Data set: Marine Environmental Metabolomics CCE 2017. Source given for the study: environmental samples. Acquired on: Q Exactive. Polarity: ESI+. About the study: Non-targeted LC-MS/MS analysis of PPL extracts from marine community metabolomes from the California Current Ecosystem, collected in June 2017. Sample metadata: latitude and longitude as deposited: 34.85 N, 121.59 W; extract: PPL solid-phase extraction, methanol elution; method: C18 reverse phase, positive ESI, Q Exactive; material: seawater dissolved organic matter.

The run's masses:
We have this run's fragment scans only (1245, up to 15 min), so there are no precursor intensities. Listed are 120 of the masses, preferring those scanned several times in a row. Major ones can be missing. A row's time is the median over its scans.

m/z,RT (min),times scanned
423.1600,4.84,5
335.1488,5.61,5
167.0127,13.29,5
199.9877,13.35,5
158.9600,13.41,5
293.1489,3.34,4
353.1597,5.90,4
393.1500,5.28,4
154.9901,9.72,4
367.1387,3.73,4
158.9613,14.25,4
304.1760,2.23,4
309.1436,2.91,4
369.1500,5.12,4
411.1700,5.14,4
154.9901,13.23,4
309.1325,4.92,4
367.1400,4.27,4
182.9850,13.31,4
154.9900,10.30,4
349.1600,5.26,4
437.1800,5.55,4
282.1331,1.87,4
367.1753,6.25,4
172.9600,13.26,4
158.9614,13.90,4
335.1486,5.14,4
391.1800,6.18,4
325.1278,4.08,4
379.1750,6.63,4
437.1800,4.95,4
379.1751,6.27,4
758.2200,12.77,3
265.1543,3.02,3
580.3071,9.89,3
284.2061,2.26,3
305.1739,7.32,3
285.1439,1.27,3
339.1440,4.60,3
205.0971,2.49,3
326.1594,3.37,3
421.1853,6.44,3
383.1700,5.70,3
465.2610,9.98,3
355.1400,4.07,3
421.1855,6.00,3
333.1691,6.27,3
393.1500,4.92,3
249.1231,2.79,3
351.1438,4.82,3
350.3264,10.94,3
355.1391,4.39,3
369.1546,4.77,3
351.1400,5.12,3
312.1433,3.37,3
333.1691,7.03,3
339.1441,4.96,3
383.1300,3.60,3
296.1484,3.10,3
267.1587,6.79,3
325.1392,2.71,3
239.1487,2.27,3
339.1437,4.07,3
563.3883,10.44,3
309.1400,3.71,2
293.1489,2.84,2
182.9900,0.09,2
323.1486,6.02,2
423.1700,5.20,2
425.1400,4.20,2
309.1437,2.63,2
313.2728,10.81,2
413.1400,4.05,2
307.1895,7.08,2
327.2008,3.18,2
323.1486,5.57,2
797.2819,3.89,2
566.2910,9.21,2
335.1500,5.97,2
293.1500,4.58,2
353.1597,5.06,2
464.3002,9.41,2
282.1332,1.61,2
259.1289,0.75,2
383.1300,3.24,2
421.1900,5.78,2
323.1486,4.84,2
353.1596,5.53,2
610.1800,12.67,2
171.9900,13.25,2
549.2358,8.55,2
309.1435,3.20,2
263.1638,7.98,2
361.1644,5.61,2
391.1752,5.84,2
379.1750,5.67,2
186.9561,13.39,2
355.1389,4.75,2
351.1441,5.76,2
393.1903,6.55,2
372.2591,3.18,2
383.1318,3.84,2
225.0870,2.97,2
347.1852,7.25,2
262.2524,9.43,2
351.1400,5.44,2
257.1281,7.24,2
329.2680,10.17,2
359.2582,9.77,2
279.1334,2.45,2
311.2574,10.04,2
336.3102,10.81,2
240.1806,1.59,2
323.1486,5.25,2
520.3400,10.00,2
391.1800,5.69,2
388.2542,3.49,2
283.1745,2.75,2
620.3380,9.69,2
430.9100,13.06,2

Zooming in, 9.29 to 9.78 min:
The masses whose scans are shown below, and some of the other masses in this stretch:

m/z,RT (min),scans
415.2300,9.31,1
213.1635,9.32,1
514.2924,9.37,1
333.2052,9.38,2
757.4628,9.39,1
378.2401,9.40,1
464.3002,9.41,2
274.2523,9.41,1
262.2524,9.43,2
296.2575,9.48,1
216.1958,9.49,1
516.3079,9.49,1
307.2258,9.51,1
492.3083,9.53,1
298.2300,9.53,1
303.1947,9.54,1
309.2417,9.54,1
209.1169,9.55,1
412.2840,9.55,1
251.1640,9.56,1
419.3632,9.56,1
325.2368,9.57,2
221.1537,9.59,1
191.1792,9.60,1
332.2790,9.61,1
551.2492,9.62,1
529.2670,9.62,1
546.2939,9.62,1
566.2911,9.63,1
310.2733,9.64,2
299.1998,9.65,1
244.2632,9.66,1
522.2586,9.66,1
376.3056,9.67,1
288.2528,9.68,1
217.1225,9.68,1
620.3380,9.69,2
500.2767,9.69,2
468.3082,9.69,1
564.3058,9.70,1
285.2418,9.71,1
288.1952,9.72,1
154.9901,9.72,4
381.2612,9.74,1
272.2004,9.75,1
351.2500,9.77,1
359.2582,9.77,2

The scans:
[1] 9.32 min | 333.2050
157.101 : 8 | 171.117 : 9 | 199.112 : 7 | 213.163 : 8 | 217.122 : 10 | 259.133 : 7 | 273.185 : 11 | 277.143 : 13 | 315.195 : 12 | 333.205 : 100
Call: Assigned product ions: 315.195 C20H27O3+, 277.143 C16H21O4+, 273.185 C18H25O2+, 217.122 C14H17O2+, 171.117 C13H15+, 157.101 C12H13+. The ion is C20H29O4+. (p = 1.00)

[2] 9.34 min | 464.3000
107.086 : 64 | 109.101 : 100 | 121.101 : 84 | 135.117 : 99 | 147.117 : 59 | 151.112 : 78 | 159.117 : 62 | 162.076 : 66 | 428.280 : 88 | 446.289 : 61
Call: Assigned ions: 428.280 C26H38NO4+, 162.076 C6H12NO4+, 151.112 C10H15O+, 135.117 C10H15+, 121.101 C9H13+, 109.101 C8H13+. The ion is C26H42NO6+. (p = 1.00)

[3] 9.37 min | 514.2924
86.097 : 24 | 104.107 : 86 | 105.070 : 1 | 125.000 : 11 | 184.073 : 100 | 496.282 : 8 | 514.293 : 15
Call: Peaks explained: 496.282 C26H43NO6P+, 184.073 C5H15NO4P+, 125.000 C2H6O4P+, 104.107 C5H14NO+, 86.097 C5H12N+. Fragments are those of a lysophosphatidylcholine. Mass fits LPC 18:5, C26H44NO7P, as [M+H]+.

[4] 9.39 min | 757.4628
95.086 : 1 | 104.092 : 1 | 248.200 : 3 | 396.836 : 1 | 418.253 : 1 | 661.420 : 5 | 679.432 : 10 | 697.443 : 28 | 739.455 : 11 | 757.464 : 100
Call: Fragment formulas: 739.455 C42H63N2O9+, 697.443 C40H61N2O8+, 679.432 C40H59N2O7+, 661.420 C40H57N2O6+, 248.200 C16H26NO+. Ion C42H65N2O10+, likely [M+H]+ of C42H64N2O10; structure open. (p = 0.74).
Possible structures for C42H64N2O10 [M+H]+ (probability):
- CNCCNCC1(O)C2OC(=O)C=C2C2C(CC3(O)C2(C)CCC2C3(O)CC3CC(C(C)C4CCCC4)CCC4C(O)CCC2(C=O)C34OC(C)=O)C1O (in silico) (0.05)
- CNCCNCC1(O)C2OC(=O)C=C2C2C(CC3(OC(C)=O)C2(C)CCC2C3(O)CC3CC(C(C)C4CCCC4)CCC4C(O)CCC2(C=O)C34O)C1O (in silico) (0.03)
- CNCCNCC1(O)C2OC(=O)C=C2C2C(CC3(O)C2(C)CCC2C3(O)CC3CC(C(C)C4CCCC4)CCC4C(OC(C)=O)CCC2(C=O)C34O)C1O (in silico) (0.03)
- not listed (0.89)

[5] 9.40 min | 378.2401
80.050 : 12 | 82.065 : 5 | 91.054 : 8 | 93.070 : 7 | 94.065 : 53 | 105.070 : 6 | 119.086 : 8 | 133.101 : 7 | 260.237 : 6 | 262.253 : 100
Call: Peaks explained: 94.065 C6H8N+, 80.050 C5H6N+. The ion is C18H37NO5P+.

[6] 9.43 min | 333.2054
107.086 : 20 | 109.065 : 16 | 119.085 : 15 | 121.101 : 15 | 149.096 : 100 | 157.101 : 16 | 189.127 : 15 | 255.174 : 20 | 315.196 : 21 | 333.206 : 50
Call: Fragment formulas: 315.196 C20H27O3+, 149.096 C10H13O+, 107.086 C8H11+. Level 3: related to the [M+H-H2O]+ ion of 7-hydroxy-1,4a-dimethyl-9-oxo-7-propan-2-yl-2,3,4,4b,5,6,10,10a-octahydrophenanthrene-1-carboxylic acid, CC(C)C1(O)C=C2C(=O)CC3C(C)(C(=O)O)CCCC3(C)C2CC1, with +O (+15.9949 Da). Ion formula C20H29O4+. The formula is firmer than the structure.

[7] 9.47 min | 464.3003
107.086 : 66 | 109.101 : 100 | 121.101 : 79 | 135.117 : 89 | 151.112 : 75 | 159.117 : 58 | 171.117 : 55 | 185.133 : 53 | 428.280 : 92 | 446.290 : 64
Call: Assigned product ions: 428.280 C26H38NO4+, 135.117 C10H15+, 121.101 C9H13+, 109.101 C8H13+. The ion is C26H42NO6+. (p = 1.00)

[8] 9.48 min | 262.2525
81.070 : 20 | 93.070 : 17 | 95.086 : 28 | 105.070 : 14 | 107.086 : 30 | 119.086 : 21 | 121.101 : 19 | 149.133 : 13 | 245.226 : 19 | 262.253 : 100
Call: Assigned product ions: 245.226 C18H29+, 121.101 C9H13+, 119.086 C9H11+, 107.086 C8H11+, 95.086 C7H11+, 81.070 C6H9+. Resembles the [M+H-H2O]+ spectrum of FA 18:2 (m/z 263.2369); the precursor differs by +HN -O. Ion formula C18H32N+. Most simply O replaced by NH (such as acid to amide), position undetermined. The scaffold is a hypothesis.

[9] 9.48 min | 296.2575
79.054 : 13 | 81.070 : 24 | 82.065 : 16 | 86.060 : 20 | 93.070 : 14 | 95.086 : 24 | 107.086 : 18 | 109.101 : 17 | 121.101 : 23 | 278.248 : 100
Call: Assigned product ions: 278.248 C18H32NO+, 121.101 C9H13+, 95.086 C7H11+, 81.070 C6H9+. A weak lead: SPB 18:3;O2, C18H33NO2, [M+H]+. (p = 0.63)

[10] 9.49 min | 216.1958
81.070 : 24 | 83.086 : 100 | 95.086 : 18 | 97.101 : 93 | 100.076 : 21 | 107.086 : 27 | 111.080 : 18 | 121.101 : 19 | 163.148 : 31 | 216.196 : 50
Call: Fragment formulas: 97.101 C7H13+, 83.086 C6H11+. Level 3: related to the [M+H]+ ion of 3-hydroxylauric acid, CCCCCCCCCC(O)CC(=O)O, with +HN -O (-0.9840 Da). Formula C12H25NO2, [M+H]+. Likely change: O replaced by NH (such as acid to amide). The scaffold is a hypothesis.

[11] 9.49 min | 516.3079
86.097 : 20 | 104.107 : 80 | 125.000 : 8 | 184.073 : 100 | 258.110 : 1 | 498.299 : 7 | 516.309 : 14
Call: Assigned product ions: 184.073 C5H15NO4P+, 104.107 C5H14NO+. [M+H]+ of LPC 18:4, C26H46NO7P (rule-based lipid annotation).

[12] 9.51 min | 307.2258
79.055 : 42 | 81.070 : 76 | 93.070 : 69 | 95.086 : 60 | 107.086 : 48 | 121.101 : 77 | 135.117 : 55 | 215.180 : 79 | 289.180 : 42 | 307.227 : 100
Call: Assigned product ions: 215.180 C16H23+, 121.101 C9H13+, 93.070 C7H9+, 81.070 C6H9+. The ion is C19H31O3+. (p = 0.96)

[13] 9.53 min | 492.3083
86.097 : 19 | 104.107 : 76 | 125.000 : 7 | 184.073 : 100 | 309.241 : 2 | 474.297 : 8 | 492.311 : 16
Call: Assigned ions: 474.297 C24H45NO6P+, 184.073 C5H15NO4P+, 104.107 C5H14NO+, 86.097 C5H12N+. Lipid: LPC 16:2 (C24H46NO7P, [M+H]+).

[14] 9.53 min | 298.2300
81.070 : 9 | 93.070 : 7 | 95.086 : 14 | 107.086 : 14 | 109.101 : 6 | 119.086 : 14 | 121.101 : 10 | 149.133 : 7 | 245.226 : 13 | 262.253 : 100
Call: Assigned ions: 262.253 C18H32N+, 107.086 C8H11+. Ion C18H33ClN+, likely [M+H]+ of C18H32ClN; structure open. (p = 0.79)

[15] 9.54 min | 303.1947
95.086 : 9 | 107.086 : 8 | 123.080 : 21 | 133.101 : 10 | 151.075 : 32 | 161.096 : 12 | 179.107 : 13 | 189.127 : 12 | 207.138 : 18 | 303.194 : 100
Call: Fragment formulas: 207.138 C13H19O2+, 179.107 C11H15O2+, 151.075 C9H11O2+, 123.080 C8H11O+. The ion is C19H27O3+. (p = 1.00)

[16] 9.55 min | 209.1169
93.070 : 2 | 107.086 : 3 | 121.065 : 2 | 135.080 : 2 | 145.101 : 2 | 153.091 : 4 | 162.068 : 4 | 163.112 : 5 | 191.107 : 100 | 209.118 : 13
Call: Peaks explained: 191.107 C12H15O2+, 163.112 C11H15O+. Ion C12H17O3+, likely [M+H]+ of C12H16O3; structure open. (p = 0.98)

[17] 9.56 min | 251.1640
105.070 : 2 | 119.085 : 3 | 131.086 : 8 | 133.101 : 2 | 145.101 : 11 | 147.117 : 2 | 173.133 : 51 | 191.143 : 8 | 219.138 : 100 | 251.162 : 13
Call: Fragments: 219.138 C14H19O2+, 191.143 C13H19O+, 173.133 C13H17+, 131.086 C10H11+. Ion C15H23O3+, likely [M+H]+ of C15H22O3; structure open. (p = 0.96).
Possible structures for C15H22O3 [M+H]+ (probability):
- C=C1C2CCC(C)(C)C1CCC(=O)C2C(=O)OC (0.06)
- 3-(2-adamantyl)-2-(methoxymethyl)prop-2-enoic acid, COCC(=CC1C2CC3CC(C2)CC1C3)C(=O)O (0.04)
- not listed (0.90)

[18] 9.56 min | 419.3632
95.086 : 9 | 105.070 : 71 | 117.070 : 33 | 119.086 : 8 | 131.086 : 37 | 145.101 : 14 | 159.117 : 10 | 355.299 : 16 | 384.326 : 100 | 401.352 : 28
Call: Fragment formulas: 401.352 C26H45N2O+, 384.326 C26H42NO+, 355.299 C25H39O+, 131.086 C10H11+, 117.070 C9H9+, 105.070 C8H9+. Ion C26H47N2O2+, likely [M+H]+ of C26H46N2O2; structure open. (p = 0.84)

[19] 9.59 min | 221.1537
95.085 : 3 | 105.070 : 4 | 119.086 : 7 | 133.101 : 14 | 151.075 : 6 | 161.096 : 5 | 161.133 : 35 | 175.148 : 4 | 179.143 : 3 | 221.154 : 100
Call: Peaks explained: 161.133 C12H17+, 133.101 C10H13+, 119.086 C9H11+. The ion is C14H21O2+. (p = 1.00)

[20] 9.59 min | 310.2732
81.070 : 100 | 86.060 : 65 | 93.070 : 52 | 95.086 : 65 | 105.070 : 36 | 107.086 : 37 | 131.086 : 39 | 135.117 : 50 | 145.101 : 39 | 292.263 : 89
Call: Fragments: 292.263 C19H34NO+, 135.117 C10H15+, 95.086 C7H11+, 93.070 C7H9+, 86.060 C4H8NO+, 81.070 C6H9+. The ion is C19H36NO2+. (p = 1.00)

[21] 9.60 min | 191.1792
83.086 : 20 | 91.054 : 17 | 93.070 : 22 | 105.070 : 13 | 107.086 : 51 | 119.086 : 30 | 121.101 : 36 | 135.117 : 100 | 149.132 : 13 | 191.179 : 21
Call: Fragments: 135.117 C10H15+, 107.086 C8H11+. The ion is C14H23+. Possibly formed in the source. (p = 1.00)

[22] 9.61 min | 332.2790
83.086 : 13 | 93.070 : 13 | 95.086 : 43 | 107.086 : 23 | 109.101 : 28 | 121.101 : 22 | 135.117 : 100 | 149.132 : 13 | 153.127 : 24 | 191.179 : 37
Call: Ion C18H38NO4+, likely [M+NH4]+ of C18H34O4; structure open. (p = 0.89).
Possible structures for C18H34O4 [M+NH4]+ (probability):
- CC(C)CC(C)(C#CC(C)(CC(C)C)OCCO)OCCO (0.29)
- not listed (0.71)

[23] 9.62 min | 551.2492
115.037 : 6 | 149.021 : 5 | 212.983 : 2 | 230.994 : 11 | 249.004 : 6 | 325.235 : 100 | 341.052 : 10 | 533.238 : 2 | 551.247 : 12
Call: Peaks explained: 341.052 C9H18NaO10S+, 325.235 C17H34NaO4+, 230.994 C6H8NaO6S+, 115.037 C3H8NaO3+. Likely the lipid SQMG 14:0 (C23H44O11S, [M+Na]+). (p = 0.80)

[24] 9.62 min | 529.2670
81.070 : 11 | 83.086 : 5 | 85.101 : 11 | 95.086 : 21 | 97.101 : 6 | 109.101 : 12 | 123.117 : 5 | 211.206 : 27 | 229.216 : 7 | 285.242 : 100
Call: Comes out with scan 23, and together they fit one molecule, C23H44O11S, as [M+Na]+ there and [M+H]+ here. Fragments: 285.242 C17H33O3+, 211.206 C14H27O+, 95.086 C7H11+. Likely the lipid SQMG 14:0 (C23H44O11S, [M+H]+). (p = 0.83)

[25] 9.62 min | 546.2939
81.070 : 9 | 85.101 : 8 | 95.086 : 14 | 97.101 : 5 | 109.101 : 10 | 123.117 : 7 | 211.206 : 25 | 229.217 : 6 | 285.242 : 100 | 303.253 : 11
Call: Comes out with scan 23, and the two masses fit one molecule, C23H44O11S, as [M+Na]+ there and [M+NH4]+ here. Fragments: 285.242 C17H33O3+, 211.206 C14H27O+. A weak lead: SQMG 14:0, C23H44O11S, [M+NH4]+. (p = 0.67)

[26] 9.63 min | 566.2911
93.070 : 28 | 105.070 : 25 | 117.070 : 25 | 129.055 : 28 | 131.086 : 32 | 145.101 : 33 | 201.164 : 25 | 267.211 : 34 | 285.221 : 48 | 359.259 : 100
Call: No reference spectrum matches. Formula candidates: C36H40NO5+, score 0.63. If C36H40NO5+: assigned ions: 285.221 C20H29O+, 267.211 C20H27+, 131.086 C10H11+, 129.055 C6H9O3+, 117.070 C9H9+, 93.070 C7H9+.

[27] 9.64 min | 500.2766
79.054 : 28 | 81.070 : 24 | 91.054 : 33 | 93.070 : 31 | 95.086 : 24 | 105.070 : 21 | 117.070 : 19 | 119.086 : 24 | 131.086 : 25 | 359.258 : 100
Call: Fragment formulas: 359.258 C23H35O3+, 93.070 C7H9+, 91.054 C7H7+. Fragments are those of a lysophosphatidylethanolamine. Mass fits LPE 20:5, C25H42NO7P, as [M+H]+.

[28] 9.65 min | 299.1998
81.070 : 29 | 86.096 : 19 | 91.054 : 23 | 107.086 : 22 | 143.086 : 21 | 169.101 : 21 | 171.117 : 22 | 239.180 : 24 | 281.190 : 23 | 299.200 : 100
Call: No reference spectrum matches. No confident formula. Losses from the precursor: H2O to 281.190, C2H4O2 to 239.180. Low-mass fragments fit 171.117 C13H15+, 143.086 C11H11+, 107.086 C8H11+, 91.054 C7H7+, 81.070 C6H9+.

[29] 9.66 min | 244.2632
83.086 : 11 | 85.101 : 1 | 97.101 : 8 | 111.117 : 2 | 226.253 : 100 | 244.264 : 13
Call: Fragments: 226.253 C15H32N+, 83.086 C6H11+. A weak lead: SPB 15:0;O, C15H33NO, [M+H]+. (p = 0.59)

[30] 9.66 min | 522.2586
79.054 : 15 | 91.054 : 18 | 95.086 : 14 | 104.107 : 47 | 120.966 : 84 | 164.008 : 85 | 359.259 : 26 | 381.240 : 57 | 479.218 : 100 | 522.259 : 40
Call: Appears at about the same time as scan 27, and together they fit one molecule, C25H42NO7P, as [M+H]+ there and [M+Na]+ here. Assigned ions: 479.218 C23H37NaO7P+, 164.008 C2H8NNaO4P+, 104.107 C5H14NO+. Likely the lipid LPE 20:5 (C25H42NO7P, [M+Na]+). (p = 0.79)

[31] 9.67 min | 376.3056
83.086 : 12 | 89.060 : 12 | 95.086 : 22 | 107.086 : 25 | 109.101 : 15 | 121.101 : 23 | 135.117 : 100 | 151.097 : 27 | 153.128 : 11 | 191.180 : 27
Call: Fragments: 191.180 C14H23+, 151.097 C6H15O4+, 135.117 C10H15+, 121.101 C9H13+, 107.086 C8H11+, 95.086 C7H11+. Ion C20H42NO5+, likely [M+NH4]+ of C20H38O5; structure open. (p = 0.89)

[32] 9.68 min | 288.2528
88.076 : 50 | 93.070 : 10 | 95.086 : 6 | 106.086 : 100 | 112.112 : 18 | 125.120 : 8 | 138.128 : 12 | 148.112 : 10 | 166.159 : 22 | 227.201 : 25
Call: Assigned ions: 227.201 C14H27O2+, 106.086 C4H12NO2+, 95.086 C7H11+, 88.076 C4H10NO+. Formula C16H33NO3, ion [M+H]+. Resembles Lauryl diethanolamide (CCCCCCCCCCCC(=O)N(CCO)CCO) but not peak for peak; possibly an isomer. Branching and double-bond position are not determined by this spectrum. Class: Fatty Acyls.

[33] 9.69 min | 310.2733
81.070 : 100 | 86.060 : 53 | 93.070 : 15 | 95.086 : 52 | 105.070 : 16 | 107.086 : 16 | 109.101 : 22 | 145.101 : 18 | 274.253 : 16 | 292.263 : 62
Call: Peaks explained: 292.263 C19H34NO+, 86.060 C4H8NO+, 81.070 C6H9+. The ion is C19H36NO2+. (p = 1.00)

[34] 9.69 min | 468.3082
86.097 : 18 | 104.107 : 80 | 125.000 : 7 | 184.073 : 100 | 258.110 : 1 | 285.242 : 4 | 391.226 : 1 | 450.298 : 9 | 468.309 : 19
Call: Assigned ions: 450.298 C22H45NO6P+, 184.073 C5H15NO4P+, 125.000 C2H6O4P+, 104.107 C5H14NO+, 86.097 C5H12N+. [M+H]+ of LPC 14:0, C22H46NO7P (rule-based lipid annotation).

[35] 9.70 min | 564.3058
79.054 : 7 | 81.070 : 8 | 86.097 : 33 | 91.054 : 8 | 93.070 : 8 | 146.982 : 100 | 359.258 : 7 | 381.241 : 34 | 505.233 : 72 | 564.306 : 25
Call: Assigned ions: 505.233 C25H39NaO7P+, 146.982 C2H5NaO4P+, 93.070 C7H9+, 86.097 C5H12N+. Likely the lipid LPC 20:5 (C28H48NO7P, [M+Na]+). (p = 0.81)

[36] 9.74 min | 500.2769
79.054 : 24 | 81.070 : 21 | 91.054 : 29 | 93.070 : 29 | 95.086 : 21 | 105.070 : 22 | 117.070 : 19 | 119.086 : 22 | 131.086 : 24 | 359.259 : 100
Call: Assigned ions: 359.259 C23H35O3+, 131.086 C10H11+, 119.086 C9H11+, 93.070 C7H9+, 91.054 C7H7+, 79.054 C6H7+. Lipid: LPE 20:5 (C25H42NO7P, [M+H]+).

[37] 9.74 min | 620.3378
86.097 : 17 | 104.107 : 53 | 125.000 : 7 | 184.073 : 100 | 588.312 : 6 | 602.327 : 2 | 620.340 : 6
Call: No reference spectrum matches. No confident formula. Low-mass fragments fit 104.107 C5H14NO+, 86.097 C5H12N+.

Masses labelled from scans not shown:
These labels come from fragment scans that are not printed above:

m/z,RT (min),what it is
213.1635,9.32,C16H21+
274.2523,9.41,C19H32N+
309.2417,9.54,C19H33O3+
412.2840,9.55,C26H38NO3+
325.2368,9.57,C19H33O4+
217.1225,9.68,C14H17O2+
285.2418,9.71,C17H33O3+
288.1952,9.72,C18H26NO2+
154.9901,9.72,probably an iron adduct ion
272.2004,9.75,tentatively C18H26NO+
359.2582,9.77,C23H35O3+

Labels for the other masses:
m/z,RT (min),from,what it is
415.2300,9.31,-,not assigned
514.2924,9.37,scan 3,"LPC 18:5, C26H44NO7P [M+H]+"
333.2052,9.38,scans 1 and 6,C20H29O4+
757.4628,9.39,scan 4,probably C42H64N2O10 [M+H]+
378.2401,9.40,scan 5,probably C18H37NO5P+
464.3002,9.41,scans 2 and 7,C26H42NO6+
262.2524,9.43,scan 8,C18H32N+
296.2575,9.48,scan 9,"tentatively SPB 18:3;O2, C18H33NO2 [M+H]+"
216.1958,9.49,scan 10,probably C12H25NO2 [M+H]+
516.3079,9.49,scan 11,"LPC 18:4, C26H46NO7P [M+H]+"
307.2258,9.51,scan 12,C19H31O3+
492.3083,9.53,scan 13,"LPC 16:2, C24H46NO7P [M+H]+"
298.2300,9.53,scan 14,probably C18H32ClN [M+H]+
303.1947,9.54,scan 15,C19H27O3+
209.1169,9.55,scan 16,probably C12H16O3 [M+H]+
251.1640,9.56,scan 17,probably C15H22O3 [M+H]+
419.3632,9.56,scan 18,probably C26H46N2O2 [M+H]+
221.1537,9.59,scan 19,C14H21O2+
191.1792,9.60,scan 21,C14H23+
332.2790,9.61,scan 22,probably C18H34O4 [M+NH4]+
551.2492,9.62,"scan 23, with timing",probably [M+Na]+ of the molecule that gives 529.2670 (likely SQMG 14:0)
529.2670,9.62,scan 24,"likely SQMG 14:0, C23H44O11S [M+H]+"
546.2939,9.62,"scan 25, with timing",probably [M+NH4]+ of the molecule that gives 529.2670 (likely SQMG 14:0)
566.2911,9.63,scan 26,not assigned
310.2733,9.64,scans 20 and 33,C19H36NO2+
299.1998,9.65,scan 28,not assigned
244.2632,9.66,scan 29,"tentatively SPB 15:0;O, C15H33NO [M+H]+"
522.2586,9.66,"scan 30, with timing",probably [M+Na]+ of the molecule that gives 500.2767 (LPE 20:5)
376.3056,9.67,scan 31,probably C20H38O5 [M+NH4]+
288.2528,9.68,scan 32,"tentatively Lauryl diethanolamide or an isomer, C16H33NO3 [M+H]+, usually a lab contaminant"
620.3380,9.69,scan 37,not assigned
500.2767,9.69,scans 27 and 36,"LPE 20:5, C25H42NO7P [M+H]+"
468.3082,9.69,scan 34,"LPC 14:0, C22H46NO7P [M+H]+"
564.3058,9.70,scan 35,"likely LPC 20:5, C28H48NO7P [M+Na]+"
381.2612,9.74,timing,probably [M+Na]+ of the molecule that gives 376.3056 (C20H38O5)
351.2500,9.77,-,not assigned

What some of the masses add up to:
- At 9.62 min, 3 masses probably come from one molecule, likely SQMG 14:0 (C23H44O11S): 529.2670 [M+H]+, 551.2492 [M+Na]+ and 546.2939 [M+NH4]+.
- At 9.67 min, 2 masses probably come from one molecule, C20H38O5: 376.3056 [M+NH4]+ and 381.2612 [M+Na]+.
- At 9.69 min, 2 masses probably come from one molecule, LPE 20:5 (C25H42NO7P): 500.2767 [M+H]+ and 522.2586 [M+Na]+.